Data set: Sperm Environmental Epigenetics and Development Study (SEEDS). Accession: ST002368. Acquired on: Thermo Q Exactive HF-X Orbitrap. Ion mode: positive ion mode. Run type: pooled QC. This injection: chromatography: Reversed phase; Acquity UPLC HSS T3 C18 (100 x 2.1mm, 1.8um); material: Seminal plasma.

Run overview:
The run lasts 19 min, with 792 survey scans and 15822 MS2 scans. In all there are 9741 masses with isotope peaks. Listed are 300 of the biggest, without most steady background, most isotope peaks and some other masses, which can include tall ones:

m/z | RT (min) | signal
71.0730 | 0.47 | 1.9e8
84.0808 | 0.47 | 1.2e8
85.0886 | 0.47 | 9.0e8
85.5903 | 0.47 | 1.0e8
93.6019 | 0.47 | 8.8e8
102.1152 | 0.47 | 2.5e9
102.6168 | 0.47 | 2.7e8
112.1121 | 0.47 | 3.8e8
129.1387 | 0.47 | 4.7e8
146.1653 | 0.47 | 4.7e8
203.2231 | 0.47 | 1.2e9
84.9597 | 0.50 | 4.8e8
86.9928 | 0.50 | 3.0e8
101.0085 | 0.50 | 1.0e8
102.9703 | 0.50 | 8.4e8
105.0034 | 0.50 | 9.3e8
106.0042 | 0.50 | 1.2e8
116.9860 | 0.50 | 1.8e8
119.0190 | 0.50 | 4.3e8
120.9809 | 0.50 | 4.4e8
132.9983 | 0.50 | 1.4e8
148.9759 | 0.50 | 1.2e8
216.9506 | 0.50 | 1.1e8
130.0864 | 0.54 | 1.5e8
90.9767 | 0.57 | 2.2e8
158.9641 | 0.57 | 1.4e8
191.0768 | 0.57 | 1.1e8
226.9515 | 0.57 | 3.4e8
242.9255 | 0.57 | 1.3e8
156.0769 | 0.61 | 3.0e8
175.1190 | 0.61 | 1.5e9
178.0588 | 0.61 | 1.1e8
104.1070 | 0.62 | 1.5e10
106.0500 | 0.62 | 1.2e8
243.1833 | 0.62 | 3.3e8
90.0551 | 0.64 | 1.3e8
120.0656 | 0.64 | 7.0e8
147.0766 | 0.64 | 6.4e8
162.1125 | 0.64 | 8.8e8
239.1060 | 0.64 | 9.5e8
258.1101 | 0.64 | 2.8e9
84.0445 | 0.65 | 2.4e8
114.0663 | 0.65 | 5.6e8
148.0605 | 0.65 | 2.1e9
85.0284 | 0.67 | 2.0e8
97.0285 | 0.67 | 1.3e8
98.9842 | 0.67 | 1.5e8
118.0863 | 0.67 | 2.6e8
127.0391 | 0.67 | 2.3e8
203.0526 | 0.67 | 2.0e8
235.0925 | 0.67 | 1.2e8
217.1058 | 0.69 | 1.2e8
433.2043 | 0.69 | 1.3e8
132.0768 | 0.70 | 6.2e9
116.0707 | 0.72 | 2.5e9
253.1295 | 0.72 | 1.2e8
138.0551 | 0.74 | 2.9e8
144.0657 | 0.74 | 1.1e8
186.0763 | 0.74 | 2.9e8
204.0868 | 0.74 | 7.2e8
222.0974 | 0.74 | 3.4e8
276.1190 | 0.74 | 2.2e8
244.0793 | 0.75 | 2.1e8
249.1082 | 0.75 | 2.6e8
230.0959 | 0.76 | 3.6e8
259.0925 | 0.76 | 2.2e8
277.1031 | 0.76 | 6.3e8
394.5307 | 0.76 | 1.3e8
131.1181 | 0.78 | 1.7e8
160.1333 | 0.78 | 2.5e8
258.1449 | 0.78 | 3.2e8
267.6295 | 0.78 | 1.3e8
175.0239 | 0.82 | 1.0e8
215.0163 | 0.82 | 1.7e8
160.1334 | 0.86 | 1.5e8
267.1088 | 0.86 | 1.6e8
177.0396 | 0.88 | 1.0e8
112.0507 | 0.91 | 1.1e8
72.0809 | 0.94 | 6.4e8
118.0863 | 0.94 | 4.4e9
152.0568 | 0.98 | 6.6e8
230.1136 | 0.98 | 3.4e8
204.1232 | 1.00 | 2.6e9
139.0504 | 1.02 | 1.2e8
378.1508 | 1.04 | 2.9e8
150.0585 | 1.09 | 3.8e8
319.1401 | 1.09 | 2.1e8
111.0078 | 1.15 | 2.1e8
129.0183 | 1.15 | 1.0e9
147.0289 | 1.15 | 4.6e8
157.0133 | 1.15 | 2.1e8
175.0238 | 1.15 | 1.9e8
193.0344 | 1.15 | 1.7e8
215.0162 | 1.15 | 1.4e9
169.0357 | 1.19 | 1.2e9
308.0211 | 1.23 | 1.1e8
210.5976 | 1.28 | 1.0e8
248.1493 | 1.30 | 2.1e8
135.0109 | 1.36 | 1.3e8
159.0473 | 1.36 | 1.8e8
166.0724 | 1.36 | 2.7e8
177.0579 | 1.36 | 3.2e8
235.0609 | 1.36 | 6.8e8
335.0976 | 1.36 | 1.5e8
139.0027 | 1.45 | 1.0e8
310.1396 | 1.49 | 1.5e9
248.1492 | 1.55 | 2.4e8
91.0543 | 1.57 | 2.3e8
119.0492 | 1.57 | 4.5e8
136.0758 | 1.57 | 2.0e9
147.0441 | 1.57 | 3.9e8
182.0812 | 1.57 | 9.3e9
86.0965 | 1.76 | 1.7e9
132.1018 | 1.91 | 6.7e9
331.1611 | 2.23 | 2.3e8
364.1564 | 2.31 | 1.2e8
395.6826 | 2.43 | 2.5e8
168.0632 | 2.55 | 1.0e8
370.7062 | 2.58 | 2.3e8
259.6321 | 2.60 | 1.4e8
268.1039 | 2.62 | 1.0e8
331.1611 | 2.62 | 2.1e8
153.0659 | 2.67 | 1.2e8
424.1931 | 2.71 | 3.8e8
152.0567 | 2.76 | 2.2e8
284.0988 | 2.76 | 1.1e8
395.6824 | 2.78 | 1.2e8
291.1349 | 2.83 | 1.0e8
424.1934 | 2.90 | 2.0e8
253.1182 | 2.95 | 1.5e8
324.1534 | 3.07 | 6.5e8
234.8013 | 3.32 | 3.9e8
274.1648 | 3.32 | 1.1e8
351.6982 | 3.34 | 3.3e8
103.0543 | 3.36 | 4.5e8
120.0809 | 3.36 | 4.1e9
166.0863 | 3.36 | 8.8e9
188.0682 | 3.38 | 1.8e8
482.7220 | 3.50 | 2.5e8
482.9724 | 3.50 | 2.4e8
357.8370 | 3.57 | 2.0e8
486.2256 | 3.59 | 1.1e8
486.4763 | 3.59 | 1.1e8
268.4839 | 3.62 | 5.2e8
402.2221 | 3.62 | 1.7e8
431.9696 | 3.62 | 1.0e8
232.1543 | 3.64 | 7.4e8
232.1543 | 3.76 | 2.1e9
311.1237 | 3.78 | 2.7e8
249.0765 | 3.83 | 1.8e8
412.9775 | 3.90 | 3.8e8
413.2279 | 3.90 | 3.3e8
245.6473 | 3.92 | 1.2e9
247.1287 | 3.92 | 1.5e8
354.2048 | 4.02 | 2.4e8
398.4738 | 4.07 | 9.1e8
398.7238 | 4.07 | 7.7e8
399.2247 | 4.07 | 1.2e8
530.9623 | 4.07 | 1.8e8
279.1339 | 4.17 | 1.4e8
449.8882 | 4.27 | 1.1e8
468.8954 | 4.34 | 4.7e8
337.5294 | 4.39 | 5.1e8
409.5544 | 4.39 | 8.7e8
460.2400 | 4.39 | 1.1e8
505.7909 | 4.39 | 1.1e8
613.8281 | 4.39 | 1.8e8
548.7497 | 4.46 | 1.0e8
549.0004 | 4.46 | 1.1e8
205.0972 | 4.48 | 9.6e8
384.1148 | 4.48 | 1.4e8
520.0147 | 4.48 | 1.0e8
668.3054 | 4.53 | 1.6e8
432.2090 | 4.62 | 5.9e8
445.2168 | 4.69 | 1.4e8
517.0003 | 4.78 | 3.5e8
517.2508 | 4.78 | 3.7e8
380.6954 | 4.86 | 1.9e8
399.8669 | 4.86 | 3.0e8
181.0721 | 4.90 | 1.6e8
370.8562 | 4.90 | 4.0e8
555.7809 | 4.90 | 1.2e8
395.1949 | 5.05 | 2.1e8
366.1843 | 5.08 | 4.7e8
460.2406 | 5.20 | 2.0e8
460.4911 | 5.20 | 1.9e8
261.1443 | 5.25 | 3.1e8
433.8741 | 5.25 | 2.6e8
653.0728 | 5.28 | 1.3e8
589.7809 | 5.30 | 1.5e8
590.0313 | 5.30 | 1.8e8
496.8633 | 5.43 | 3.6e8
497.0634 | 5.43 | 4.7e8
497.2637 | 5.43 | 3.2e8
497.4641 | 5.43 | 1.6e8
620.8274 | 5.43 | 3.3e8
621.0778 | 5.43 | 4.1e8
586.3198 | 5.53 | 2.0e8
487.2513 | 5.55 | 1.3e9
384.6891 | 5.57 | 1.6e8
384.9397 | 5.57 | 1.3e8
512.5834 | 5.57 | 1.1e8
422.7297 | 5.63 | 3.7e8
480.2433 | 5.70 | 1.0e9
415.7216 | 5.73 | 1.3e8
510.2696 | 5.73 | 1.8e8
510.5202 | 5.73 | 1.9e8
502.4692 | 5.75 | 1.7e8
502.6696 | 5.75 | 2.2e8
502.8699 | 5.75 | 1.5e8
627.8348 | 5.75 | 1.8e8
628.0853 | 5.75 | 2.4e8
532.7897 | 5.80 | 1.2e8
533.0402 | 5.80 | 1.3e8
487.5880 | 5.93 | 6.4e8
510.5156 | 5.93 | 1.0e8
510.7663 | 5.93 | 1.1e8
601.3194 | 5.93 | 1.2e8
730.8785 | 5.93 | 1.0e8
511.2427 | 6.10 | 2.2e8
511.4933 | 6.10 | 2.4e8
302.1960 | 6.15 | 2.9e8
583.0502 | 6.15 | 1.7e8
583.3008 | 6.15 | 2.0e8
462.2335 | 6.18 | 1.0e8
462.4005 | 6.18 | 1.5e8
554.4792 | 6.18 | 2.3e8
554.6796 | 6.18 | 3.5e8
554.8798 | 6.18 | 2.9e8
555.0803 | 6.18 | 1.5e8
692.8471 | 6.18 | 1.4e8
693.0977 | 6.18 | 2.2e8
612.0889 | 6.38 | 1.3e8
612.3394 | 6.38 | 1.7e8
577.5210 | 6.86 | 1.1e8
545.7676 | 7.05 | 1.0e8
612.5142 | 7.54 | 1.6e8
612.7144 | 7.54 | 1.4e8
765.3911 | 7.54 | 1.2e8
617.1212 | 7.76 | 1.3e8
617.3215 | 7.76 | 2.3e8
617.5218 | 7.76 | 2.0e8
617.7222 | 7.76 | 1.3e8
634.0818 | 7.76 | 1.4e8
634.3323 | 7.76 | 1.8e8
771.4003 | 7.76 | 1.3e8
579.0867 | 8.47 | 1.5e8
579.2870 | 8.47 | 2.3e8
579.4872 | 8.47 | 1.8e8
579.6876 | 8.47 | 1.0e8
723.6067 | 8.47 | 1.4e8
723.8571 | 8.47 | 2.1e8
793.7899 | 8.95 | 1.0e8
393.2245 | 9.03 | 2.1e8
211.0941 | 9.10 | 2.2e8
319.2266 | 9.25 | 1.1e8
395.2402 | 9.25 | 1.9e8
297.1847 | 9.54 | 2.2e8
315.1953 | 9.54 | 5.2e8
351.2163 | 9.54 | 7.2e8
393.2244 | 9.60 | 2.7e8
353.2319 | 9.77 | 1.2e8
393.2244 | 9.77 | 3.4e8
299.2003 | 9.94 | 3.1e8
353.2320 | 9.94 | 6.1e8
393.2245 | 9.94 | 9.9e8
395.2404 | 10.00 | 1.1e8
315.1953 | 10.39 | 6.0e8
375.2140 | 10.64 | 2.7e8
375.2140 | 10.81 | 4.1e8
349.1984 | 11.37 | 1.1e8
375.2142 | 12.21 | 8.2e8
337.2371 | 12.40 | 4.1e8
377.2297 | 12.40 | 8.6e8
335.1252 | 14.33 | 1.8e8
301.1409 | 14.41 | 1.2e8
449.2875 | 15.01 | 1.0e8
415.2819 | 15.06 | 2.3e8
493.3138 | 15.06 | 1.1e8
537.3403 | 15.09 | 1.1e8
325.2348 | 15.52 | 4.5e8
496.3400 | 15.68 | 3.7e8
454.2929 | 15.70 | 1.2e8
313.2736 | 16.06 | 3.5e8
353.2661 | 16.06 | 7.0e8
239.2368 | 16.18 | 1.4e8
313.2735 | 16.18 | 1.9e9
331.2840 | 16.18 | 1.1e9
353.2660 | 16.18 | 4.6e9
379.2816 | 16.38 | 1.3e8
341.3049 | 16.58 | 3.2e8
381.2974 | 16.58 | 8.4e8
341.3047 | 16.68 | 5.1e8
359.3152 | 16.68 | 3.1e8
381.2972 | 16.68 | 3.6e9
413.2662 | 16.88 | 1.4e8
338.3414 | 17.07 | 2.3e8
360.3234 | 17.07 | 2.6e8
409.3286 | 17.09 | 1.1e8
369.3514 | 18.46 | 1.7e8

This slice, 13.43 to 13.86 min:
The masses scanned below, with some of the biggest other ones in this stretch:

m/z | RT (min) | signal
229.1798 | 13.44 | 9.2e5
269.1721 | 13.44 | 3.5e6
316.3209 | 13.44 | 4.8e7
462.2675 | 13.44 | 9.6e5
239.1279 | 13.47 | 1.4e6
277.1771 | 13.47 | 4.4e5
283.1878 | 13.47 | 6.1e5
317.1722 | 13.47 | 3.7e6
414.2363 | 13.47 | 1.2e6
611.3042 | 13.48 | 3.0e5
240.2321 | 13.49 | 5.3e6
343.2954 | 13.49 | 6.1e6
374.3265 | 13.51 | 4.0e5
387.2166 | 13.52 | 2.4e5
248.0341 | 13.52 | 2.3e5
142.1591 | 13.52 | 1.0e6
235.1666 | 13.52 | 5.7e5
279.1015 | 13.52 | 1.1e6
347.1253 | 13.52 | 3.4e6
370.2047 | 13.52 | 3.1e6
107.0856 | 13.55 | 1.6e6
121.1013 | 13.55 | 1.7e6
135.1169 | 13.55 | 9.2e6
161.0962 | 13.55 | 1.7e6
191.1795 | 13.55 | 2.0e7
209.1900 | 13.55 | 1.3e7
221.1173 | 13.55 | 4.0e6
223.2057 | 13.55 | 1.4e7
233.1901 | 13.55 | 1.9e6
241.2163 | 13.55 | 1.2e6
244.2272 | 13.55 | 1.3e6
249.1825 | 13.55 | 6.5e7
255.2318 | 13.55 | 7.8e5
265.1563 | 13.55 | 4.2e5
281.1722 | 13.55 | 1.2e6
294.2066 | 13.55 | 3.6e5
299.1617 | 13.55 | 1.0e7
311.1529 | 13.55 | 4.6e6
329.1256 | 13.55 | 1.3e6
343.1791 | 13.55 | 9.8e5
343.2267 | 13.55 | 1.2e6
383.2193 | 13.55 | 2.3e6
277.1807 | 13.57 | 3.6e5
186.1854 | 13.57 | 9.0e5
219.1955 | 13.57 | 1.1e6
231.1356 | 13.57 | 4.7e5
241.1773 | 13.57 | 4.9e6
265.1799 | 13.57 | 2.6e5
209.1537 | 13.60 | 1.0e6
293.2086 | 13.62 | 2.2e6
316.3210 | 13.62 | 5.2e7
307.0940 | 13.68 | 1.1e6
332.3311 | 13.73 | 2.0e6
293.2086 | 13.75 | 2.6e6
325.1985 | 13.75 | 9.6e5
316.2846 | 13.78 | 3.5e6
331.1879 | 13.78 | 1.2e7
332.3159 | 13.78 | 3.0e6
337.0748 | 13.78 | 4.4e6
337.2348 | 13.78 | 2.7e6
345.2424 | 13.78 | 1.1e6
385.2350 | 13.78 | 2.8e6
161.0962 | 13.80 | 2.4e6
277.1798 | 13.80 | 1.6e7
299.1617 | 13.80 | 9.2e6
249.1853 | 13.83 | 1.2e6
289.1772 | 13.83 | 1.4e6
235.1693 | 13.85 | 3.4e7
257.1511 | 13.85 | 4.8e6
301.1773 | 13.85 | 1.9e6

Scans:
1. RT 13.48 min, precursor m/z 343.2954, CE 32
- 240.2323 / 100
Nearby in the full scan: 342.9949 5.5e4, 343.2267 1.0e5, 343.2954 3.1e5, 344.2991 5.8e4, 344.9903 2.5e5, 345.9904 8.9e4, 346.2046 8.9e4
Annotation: The ion is C19H39N2O3+.
Assigned peaks:
  240.2323 C15H30NO+ (loss of C4H9NO2)

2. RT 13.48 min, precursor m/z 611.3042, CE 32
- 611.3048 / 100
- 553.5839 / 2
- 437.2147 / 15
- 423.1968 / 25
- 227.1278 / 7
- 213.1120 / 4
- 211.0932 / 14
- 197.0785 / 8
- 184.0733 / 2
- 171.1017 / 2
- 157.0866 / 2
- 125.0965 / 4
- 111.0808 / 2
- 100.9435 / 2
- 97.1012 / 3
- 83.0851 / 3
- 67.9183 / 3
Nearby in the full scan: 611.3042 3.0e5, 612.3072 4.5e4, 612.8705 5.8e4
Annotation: The ion is C29H48NaO12+.
Assigned peaks:
  83.0851 C6H11+
  97.1012 C7H13+
  111.0808 C7H11O+
  125.0965 C8H13O+
  157.0866 C8H13O3+
  171.1017 C9H15O3+
  197.0785 C8H14NaO4+
  213.1120 C11H17O4+
  227.1278 C12H19O4+
  437.2147 C21H34NaO8+ (loss of C8H14O4)
  611.3048 precursor

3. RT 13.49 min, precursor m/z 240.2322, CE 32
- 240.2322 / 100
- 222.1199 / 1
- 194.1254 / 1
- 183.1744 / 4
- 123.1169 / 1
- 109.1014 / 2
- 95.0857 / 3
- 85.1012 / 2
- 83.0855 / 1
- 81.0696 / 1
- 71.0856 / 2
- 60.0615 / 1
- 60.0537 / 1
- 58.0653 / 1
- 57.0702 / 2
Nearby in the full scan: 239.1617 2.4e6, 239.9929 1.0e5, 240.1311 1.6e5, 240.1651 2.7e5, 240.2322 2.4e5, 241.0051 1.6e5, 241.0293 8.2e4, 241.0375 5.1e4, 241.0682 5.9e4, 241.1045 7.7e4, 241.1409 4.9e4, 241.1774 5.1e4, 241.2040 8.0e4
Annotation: The ion is C15H30NO+.
Assigned peaks:
  57.0702 C4H9+ (loss of C11H21NO)
  58.0653 C3H8N+ (loss of C12H22O)
  71.0856 C5H11+ (loss of C10H19NO)
  81.0696 C6H9+ (loss of C9H21NO)
  83.0855 C6H11+ (loss of C9H19NO)
  85.1012 C6H13+ (loss of C9H17NO)
  95.0857 C7H11+ (loss of C8H19NO)
  109.1014 C8H13+ (loss of C7H17NO)
  123.1169 C9H15+ (loss of C6H15NO)
  183.1744 C12H23O+ (loss of C3H7N)
  240.2322 precursor
Possible structures (probability):
  Lauric isopropanolamide, CCCCCCCCCCCC(=O)NCC(C)O as [M+H-H2O]+, p=15%
  N-cyclopropyldodecanamide, CCCCCCCCCCCC(=O)NC1CC1 as [M+H]+, p=4%
  N-(3-hydroxypropyl)dodecanamide, CCCCCCCCCCCC(=O)NCCCO as [M+H-H2O]+, p=4%
  other, p=77%

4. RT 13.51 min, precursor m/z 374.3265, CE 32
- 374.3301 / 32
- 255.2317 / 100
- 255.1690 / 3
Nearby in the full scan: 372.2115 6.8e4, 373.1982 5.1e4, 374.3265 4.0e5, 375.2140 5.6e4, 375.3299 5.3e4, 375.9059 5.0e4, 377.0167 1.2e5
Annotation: Tentatively bis(2-hydroxyethyl)-methyl-(2-tetradecanoyloxyethyl)azanium, CCCCCCCCCCCCCC(=O)OCC[N+](C)(CCO)CCO or a related isomer (C21H44NO4, [M]+).
Assigned peaks:
  255.2317 C16H31O2+ (loss of C5H13NO2)
  374.3301 precursor

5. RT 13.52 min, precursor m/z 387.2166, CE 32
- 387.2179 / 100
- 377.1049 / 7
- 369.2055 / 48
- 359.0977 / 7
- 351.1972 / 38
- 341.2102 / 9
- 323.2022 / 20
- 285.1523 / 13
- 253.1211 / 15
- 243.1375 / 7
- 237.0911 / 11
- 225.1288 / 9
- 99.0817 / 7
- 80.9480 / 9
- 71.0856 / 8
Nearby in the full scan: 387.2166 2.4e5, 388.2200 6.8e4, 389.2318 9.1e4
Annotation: The ion is C23H31O5+.

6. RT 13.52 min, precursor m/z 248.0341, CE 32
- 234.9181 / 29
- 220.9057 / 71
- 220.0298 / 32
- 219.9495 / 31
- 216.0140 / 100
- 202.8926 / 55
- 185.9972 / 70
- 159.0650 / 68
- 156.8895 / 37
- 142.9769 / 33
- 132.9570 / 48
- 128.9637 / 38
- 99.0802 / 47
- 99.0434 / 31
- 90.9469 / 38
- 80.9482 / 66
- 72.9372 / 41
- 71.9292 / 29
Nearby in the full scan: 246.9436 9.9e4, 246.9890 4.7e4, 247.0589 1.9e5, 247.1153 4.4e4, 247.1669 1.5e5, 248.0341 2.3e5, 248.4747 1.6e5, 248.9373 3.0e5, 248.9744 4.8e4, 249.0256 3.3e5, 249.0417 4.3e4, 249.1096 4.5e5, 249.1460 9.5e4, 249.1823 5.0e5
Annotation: Likely inorganic or metal-containing ion.

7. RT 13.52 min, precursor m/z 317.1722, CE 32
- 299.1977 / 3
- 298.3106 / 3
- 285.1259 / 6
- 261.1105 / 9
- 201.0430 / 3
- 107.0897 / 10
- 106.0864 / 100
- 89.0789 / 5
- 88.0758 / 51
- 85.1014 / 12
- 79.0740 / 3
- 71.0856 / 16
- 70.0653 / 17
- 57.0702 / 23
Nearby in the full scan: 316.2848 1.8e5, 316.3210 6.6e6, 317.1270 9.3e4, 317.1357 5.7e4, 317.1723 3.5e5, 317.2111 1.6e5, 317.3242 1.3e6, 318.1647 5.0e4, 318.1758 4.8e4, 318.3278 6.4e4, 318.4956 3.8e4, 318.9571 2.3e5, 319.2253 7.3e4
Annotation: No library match. No confident formula. Fragments with one fitting formula: 106.0864 C4H12NO2+, 88.0758 C4H10NO+, 85.1014 C6H13+, 71.0856 C5H11+, 70.0653 C4H8N+, 57.0702 C4H9+. The spectrum may be mixed.

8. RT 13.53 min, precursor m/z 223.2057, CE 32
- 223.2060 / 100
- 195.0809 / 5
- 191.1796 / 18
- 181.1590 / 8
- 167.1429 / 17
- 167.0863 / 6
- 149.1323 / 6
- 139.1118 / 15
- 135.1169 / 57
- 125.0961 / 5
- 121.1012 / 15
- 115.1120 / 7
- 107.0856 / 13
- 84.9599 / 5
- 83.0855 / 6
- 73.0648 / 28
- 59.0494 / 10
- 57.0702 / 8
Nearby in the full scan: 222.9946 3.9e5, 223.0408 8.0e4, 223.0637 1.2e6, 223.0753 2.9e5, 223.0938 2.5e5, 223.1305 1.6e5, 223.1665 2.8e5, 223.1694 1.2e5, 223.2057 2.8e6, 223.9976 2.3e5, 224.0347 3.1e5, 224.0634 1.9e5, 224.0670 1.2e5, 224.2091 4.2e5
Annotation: C15H27O+; most likely C15H26O as [M+H]+. No structure assigned. The spectrum may be mixed.
Assigned peaks:
  57.0702 C4H9+ (loss of C11H18O)
  59.0494 C3H7O+ (loss of C12H20)
  73.0648 C4H9O+ (loss of C11H18)
  83.0855 C6H11+ (loss of C9H16O)
  107.0856 C8H11+ (loss of C7H16O)
  115.1120 C7H15O+ (loss of C8H12)
  121.1012 C9H13+ (loss of C6H14O)
  125.0961 C8H13O+ (loss of C7H14)
  135.1169 C10H15+ (loss of C5H12O)
  139.1118 C9H15O+ (loss of C6H12)
  149.1323 C11H17+ (loss of C4H10O)
  167.1429 C11H19O+ (loss of C4H8)
  181.1590 C12H21O+ (loss of C3H6)
  191.1796 C14H23+ (loss of CH4O)
  223.2060 precursor

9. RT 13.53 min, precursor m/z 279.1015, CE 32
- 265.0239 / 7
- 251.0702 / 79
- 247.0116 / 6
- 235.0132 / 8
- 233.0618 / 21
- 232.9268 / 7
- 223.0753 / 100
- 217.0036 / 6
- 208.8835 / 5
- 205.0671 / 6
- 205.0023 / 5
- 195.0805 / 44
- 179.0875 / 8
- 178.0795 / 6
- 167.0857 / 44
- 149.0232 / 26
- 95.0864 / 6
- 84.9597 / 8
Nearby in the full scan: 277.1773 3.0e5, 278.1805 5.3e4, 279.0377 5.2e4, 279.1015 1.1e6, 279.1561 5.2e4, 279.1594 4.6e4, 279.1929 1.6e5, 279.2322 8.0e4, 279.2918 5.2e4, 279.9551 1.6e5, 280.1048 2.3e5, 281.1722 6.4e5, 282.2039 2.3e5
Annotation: C18H15O3+; most likely C18H14O3 as [M+H]+. No structure assigned.
Assigned peaks:
  149.0232 C8H5O3+ (loss of C10H10)
  167.0857 C13H11+ (loss of C5H4O3)
  195.0805 C14H11O+ (loss of C4H4O2)
  223.0753 C15H11O2+ (loss of C3H4O)
  251.0702 C16H11O3+ (loss of C2H4)
Possible structures (probability):
  2-ethoxy-3-phenylnaphthalene-1,4-dione, CCOC1=C(c2ccccc2)C(=O)c2ccccc2C1=O as [M+H]+, p=49%
  2-ethoxy-6-phenylnaphthalene-1,4-dione, CCOC1=CC(=O)c2cc(-c3ccccc3)ccc2C1=O as [M+H]+, p=7%
  ethyl 2-[3-(2-hydroxyphenyl)prop-2-enoyl]benzoate, CCOC(=O)c1ccccc1C(=O)C=Cc1ccccc1O as [M+H-H2O]+, p=4%
  CCOC1=C(c2ccccc2)C(=O)C(=O)c2ccccc21 as [M+H]+ (in silico), p=3%
  other, p=37%

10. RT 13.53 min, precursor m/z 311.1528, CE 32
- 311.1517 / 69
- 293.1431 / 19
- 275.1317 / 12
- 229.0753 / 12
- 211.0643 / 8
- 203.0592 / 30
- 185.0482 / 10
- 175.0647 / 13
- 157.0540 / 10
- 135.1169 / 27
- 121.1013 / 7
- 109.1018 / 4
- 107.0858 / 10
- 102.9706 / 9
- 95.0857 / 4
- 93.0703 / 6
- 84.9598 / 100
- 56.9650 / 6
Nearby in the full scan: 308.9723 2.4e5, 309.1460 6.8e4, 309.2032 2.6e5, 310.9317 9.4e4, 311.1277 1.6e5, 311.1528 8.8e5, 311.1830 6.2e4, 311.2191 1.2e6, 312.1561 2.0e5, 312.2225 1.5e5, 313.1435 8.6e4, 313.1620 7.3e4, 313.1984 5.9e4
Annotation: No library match. No confident formula. Fragments with one fitting formula: 135.1169 C10H15+, 121.1013 C9H13+, 107.0858 C8H11+, 93.0703 C7H9+. The spectrum may be mixed.

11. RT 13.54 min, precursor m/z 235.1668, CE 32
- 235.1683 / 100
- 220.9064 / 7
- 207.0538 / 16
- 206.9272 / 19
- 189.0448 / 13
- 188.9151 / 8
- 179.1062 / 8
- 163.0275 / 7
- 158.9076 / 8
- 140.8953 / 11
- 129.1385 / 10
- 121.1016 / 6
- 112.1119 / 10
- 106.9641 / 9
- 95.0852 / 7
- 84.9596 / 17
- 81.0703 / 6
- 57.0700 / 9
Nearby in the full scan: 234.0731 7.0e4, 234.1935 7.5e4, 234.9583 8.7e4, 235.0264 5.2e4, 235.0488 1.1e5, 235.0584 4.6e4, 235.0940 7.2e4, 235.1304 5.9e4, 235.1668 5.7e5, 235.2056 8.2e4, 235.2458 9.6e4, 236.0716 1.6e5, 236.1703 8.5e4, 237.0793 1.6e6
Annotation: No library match. No confident formula. Fragments with one fitting formula: 129.1385 C7H17N2+, 112.1119 C7H14N+, 95.0852 C7H11+, 81.0703 C6H9+, 57.0700 C4H9+. The spectrum may be mixed.

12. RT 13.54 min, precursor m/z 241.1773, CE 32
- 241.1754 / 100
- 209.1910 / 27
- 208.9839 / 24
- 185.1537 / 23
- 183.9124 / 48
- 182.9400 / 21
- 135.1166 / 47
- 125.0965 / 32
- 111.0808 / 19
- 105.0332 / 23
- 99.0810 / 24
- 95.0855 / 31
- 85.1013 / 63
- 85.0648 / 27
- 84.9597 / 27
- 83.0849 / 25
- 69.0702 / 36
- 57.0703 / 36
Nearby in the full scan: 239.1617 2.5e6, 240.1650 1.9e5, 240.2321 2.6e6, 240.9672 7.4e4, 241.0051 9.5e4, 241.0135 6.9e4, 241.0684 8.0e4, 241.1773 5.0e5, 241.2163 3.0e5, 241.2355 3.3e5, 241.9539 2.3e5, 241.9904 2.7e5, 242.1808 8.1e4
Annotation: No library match. No confident formula. Fragments with one fitting formula: 85.1013 C6H13+, 57.0703 C4H9+. The spectrum may be mixed.

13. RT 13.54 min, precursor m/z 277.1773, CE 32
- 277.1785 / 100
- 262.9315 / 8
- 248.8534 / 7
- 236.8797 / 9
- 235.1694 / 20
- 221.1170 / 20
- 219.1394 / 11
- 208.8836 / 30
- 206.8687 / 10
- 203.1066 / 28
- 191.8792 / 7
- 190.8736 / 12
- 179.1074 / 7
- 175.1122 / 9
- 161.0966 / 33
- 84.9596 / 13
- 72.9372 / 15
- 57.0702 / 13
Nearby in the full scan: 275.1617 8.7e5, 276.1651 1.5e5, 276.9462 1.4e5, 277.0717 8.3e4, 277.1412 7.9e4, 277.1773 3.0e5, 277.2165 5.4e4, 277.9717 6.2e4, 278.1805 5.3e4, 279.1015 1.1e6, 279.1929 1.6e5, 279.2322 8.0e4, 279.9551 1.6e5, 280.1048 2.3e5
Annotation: The ion is C15H26NaO3+. This ion alone may not settle the call. The spectrum may be mixed.

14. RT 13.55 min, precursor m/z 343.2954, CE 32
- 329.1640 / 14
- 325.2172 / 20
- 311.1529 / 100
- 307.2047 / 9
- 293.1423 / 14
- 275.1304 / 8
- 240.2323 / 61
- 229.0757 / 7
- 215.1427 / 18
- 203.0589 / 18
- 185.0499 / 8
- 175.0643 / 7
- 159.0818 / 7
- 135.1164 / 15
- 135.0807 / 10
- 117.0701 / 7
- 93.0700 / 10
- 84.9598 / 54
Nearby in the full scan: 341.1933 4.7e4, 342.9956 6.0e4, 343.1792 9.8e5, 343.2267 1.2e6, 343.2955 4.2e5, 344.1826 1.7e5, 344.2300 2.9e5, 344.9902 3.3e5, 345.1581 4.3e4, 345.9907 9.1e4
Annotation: The ion is C19H39N2O3+. A better scan would help confirm this. Much of the strong signal is not assigned to this ion. The spectrum may be mixed.

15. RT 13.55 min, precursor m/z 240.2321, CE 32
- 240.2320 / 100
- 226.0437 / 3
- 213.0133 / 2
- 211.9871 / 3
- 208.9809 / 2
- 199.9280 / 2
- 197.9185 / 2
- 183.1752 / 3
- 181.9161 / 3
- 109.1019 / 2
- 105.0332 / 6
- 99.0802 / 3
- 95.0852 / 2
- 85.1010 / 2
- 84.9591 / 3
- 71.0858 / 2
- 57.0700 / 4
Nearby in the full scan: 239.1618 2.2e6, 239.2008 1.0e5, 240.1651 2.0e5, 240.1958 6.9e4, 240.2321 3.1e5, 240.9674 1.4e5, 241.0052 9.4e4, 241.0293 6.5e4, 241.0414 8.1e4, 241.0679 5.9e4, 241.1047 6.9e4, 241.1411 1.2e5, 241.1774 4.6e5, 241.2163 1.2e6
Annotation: Tentative composition C15H30NO+. The spectrum may be mixed.

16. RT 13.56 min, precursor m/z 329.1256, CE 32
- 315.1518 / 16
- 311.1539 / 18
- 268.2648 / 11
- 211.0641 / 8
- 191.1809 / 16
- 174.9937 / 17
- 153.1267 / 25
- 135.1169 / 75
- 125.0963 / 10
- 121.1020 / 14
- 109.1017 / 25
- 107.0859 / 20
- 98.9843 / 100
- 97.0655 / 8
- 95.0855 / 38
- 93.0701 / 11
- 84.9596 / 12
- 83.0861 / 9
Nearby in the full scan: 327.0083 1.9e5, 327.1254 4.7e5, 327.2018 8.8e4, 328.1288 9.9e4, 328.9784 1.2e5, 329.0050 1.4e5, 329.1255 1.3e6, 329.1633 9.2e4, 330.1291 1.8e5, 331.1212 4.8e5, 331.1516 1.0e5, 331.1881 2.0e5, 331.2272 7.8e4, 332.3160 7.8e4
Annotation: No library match. Candidate ion formulas, none certain: C15H22ClN2O4+ 0.16. Fragments with one fitting formula: 135.1169 C10H15+, 125.0963 C8H13O+, 109.1017 C8H13+, 107.0859 C8H11+, 97.0655 C6H9O+, 95.0855 C7H11+, 93.0701 C7H9+, 83.0861 C6H11+.

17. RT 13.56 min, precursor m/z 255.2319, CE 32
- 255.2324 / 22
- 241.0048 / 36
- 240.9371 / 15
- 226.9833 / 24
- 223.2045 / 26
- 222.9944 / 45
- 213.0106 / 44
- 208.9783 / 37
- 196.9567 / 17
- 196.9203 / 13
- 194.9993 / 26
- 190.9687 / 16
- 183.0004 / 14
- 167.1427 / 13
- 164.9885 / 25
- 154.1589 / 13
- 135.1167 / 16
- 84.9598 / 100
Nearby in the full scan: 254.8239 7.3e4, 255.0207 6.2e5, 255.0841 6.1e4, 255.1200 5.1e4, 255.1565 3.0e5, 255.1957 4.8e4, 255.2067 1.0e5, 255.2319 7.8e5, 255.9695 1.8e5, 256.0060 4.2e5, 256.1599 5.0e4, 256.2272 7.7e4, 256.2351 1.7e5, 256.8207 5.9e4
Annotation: The ion is C16H31O2+. A better scan would help confirm this. Much of the strong signal is not assigned to this ion. The spectrum may be mixed.

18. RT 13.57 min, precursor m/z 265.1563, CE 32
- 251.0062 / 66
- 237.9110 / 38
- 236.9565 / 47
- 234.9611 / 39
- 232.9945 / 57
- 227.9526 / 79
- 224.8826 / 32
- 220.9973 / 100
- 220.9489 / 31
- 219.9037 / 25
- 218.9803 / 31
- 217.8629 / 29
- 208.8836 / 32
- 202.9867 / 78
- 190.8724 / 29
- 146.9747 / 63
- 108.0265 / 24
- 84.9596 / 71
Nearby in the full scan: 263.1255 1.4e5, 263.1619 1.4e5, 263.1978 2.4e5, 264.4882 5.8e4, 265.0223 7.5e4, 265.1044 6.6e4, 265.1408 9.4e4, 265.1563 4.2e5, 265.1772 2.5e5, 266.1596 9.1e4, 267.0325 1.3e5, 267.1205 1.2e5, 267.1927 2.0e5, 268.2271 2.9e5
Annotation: Tentative composition C14H26KO2+. This ion alone may not settle the call. The spectrum may be mixed.

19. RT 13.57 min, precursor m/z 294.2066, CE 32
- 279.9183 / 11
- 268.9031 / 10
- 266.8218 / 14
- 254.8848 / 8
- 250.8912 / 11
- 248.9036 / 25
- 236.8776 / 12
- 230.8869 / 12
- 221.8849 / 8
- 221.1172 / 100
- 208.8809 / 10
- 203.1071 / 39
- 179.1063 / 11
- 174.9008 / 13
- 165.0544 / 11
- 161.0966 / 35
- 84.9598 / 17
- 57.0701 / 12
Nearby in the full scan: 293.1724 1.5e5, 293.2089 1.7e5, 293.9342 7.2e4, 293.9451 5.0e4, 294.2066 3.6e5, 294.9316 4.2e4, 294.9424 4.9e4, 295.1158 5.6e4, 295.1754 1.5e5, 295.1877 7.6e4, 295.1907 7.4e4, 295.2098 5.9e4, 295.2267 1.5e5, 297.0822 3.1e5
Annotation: [M+NH4]+ of C17H24O3; best candidate, uncertain: cyclandelate, CC1CC(OC(=O)C(O)c2ccccc2)CC(C)(C)C1.

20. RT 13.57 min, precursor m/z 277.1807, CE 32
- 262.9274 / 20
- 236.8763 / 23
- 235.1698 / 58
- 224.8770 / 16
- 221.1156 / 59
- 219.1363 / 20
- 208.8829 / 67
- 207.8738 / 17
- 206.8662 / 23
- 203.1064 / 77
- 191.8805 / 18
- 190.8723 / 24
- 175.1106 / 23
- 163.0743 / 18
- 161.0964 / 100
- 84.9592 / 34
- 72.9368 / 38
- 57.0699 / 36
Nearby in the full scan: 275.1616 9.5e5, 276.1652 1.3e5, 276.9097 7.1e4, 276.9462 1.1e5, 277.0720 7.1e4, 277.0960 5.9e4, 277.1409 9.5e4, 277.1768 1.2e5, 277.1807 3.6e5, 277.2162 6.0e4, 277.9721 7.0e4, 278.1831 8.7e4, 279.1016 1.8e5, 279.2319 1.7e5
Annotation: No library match. No confident formula. Mass differences fit C2H2O to 235.1698. Fragments with one fitting formula: 57.0699 C4H9+. The spectrum may be mixed.

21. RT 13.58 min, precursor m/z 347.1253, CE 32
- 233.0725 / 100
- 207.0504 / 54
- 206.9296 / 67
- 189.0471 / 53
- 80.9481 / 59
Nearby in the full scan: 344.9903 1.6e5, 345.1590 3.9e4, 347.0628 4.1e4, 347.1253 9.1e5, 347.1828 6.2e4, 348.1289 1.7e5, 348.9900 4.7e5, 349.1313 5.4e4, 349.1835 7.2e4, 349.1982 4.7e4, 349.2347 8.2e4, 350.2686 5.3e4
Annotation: Tentative composition C20H20NaO4+. This ion alone may not settle the call.

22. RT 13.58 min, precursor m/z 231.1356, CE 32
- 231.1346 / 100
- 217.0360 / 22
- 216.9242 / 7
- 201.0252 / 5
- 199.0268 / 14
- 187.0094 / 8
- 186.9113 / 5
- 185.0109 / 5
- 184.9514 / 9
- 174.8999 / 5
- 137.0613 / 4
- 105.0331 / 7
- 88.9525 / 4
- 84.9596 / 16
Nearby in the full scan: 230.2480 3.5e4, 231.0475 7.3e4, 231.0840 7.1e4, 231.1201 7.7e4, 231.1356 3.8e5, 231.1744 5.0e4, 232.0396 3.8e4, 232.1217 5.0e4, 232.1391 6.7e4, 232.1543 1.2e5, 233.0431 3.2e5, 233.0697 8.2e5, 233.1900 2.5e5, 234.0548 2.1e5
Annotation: Tentative composition C13H20NaO2+. This ion alone may not settle the call.

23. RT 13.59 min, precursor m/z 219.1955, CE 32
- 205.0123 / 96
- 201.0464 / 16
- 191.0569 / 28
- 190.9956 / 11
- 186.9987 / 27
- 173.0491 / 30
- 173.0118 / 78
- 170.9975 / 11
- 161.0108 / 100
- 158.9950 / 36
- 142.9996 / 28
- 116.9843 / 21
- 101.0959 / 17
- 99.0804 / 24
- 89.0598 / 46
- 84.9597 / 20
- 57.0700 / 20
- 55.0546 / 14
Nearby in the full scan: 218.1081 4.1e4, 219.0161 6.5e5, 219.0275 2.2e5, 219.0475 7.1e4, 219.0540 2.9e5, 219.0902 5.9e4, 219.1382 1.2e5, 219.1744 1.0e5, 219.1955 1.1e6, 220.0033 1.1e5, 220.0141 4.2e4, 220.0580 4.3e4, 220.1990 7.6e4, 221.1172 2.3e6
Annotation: Tentative composition C12H27O3+. This spectrum alone may not be enough to confirm it. Much of the strong signal is not assigned to this ion. The spectrum may be mixed.

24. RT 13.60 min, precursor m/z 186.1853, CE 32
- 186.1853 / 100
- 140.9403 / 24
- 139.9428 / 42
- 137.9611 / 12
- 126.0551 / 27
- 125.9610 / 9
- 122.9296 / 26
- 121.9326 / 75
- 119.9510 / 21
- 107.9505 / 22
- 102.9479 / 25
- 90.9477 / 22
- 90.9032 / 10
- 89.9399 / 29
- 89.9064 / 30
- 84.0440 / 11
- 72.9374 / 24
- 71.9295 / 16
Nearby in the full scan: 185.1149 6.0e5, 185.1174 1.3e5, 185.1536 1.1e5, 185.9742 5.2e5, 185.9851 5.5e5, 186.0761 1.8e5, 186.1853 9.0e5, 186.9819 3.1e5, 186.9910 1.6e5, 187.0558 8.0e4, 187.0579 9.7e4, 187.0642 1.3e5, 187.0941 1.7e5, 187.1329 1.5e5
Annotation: Tentative composition C11H24NO+. Much of the strong signal is not assigned to this ion. The spectrum may be mixed.

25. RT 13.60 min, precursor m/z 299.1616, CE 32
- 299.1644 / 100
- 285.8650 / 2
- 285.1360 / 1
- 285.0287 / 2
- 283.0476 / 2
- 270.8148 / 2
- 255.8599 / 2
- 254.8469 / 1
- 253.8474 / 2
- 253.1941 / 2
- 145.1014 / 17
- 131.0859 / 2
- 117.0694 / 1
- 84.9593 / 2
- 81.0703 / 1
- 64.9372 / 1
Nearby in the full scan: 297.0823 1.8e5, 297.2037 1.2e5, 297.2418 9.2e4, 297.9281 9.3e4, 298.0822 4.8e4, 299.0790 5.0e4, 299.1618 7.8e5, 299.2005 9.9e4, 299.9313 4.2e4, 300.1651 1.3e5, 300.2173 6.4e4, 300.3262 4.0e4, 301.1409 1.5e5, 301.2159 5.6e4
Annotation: Comes out with scan 19, and together they fit one molecule, C17H24O3, as [M+NH4]+ there and [M+Na]+ here. From this scan alone: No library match. No confident formula. Fragments with one fitting formula: 145.1014 C11H13+, 131.0859 C10H11+, 117.0694 C9H9+, 81.0703 C6H9+.

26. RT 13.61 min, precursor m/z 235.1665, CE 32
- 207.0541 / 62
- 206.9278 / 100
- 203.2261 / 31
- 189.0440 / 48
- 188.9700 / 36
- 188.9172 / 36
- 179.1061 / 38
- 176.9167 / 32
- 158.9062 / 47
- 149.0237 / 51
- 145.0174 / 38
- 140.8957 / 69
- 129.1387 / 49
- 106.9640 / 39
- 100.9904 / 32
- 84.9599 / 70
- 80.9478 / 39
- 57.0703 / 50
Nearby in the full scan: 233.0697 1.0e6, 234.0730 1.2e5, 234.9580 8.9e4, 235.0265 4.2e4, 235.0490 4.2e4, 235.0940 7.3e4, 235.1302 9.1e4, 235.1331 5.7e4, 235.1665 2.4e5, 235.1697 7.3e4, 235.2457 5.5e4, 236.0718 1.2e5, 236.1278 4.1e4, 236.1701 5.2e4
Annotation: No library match. No confident formula. Fragments with one fitting formula: 129.1387 C7H17N2+, 57.0703 C4H9+. The spectrum may be mixed.

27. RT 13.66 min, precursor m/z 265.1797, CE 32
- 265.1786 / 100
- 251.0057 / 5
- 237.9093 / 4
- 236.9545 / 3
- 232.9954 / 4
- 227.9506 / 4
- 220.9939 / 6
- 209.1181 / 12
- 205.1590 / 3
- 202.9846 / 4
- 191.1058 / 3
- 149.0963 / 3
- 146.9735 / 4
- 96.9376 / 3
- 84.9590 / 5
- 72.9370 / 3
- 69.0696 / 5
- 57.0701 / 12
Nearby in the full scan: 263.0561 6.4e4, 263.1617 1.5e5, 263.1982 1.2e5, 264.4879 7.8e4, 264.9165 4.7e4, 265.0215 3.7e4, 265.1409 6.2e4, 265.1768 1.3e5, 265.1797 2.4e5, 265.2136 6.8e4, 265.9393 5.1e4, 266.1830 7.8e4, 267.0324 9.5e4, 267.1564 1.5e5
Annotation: Tentative composition C16H25O3+. This spectrum alone may not be enough to confirm it. The spectrum may be mixed.

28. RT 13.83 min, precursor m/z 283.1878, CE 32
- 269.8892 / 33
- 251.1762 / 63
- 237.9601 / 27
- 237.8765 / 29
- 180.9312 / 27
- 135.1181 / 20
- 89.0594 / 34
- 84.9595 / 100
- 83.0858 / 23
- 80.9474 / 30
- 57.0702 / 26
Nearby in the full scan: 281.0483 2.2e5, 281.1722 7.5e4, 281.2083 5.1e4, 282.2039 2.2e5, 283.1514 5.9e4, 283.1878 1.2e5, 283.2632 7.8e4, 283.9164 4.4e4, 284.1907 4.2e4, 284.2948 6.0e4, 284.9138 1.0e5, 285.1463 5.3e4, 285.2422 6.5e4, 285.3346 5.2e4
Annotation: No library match. No confident formula. Fragments with one fitting formula: 89.0594 C4H9O2+, 83.0858 C6H11+, 57.0702 C4H9+. The spectrum may be mixed.

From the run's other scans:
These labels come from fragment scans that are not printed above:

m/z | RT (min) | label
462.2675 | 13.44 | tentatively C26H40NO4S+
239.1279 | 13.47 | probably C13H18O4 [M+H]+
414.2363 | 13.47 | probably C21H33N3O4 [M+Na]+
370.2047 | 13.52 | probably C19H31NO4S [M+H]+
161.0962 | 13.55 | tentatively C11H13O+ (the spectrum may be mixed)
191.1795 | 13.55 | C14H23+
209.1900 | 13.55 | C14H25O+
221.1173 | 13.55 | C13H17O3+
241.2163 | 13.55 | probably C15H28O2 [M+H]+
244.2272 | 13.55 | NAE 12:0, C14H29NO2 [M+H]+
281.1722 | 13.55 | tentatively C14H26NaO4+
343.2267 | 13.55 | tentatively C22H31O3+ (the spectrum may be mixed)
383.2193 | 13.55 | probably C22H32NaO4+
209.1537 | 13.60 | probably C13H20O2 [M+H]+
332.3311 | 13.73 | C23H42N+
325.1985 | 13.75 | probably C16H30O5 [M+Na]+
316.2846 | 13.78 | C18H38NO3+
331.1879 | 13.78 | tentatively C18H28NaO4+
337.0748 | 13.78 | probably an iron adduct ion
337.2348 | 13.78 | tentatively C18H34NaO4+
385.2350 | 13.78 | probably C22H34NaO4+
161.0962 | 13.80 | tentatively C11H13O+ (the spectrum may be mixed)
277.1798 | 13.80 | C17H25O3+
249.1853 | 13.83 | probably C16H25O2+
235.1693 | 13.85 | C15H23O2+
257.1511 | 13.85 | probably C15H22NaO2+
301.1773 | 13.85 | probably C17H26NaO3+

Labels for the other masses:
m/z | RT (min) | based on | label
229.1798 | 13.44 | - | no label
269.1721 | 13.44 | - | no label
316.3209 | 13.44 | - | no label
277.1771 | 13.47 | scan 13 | probably C15H26NaO3+ (the spectrum may be mixed)
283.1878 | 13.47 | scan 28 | no label
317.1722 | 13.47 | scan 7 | no label
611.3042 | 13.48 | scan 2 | C29H48NaO12+
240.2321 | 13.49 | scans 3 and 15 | C15H30NO+
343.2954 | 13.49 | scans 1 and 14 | C19H39N2O3+
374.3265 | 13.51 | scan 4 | tentatively bis(2-hydroxyethyl)-methyl-(2-tetradecanoyloxyethyl)azanium or an isomer, C21H44NO4 [M]+, usually a lab contaminant
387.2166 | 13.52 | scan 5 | probably C23H31O5+
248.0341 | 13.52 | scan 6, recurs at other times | probably an inorganic or metal-containing ion (perhaps background, or a peak's tail)
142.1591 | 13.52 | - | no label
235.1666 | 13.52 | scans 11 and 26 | no label
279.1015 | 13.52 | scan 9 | probably C18H14O3 [M+H]+
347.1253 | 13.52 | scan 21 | tentatively C20H20NaO4+
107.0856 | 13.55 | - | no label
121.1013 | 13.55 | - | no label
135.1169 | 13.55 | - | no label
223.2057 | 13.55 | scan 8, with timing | probably [M+H-H2O]+ of the molecule that gives 241.2163 (C15H28O2)
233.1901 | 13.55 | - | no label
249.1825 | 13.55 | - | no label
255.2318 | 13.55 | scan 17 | probably C16H31O2+ (the spectrum may be mixed)
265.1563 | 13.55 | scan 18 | tentatively C14H26KO2+ (the spectrum may be mixed)
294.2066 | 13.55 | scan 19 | tentatively cyclandelate, C17H24O3 [M+NH4]+
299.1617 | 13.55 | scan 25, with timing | probably [M+Na]+ of the molecule that gives 294.2066 (tentatively cyclandelate)
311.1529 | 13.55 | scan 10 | no label
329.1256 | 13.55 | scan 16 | no label
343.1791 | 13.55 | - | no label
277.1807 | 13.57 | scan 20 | no label
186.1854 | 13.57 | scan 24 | tentatively C11H24NO+ (the spectrum may be mixed)
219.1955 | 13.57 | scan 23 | tentatively C12H27O3+ (the spectrum may be mixed)
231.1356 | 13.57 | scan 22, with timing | probably [M+Na]+ of the molecule that gives 209.1537 (C13H20O2)
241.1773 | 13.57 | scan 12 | no label
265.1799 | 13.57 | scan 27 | tentatively C16H25O3+ (the spectrum may be mixed)
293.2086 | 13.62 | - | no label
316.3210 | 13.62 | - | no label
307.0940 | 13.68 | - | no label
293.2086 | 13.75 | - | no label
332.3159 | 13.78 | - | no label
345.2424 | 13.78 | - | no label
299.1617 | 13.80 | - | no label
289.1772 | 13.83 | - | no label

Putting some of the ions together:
- At 13.55 min, 2 masses probably come from one molecule, tentatively cyclandelate (C17H24O3): 294.2066 [M+NH4]+ and 299.1617 [M+Na]+.
- At 13.55 min, 2 masses probably come from one molecule, C15H28O2: 241.2163 [M+H]+ and 223.2057 [M+H-H2O]+.
- At 13.60 min, 2 masses probably come from one molecule, C13H20O2: 209.1537 [M+H]+ and 231.1356 [M+Na]+.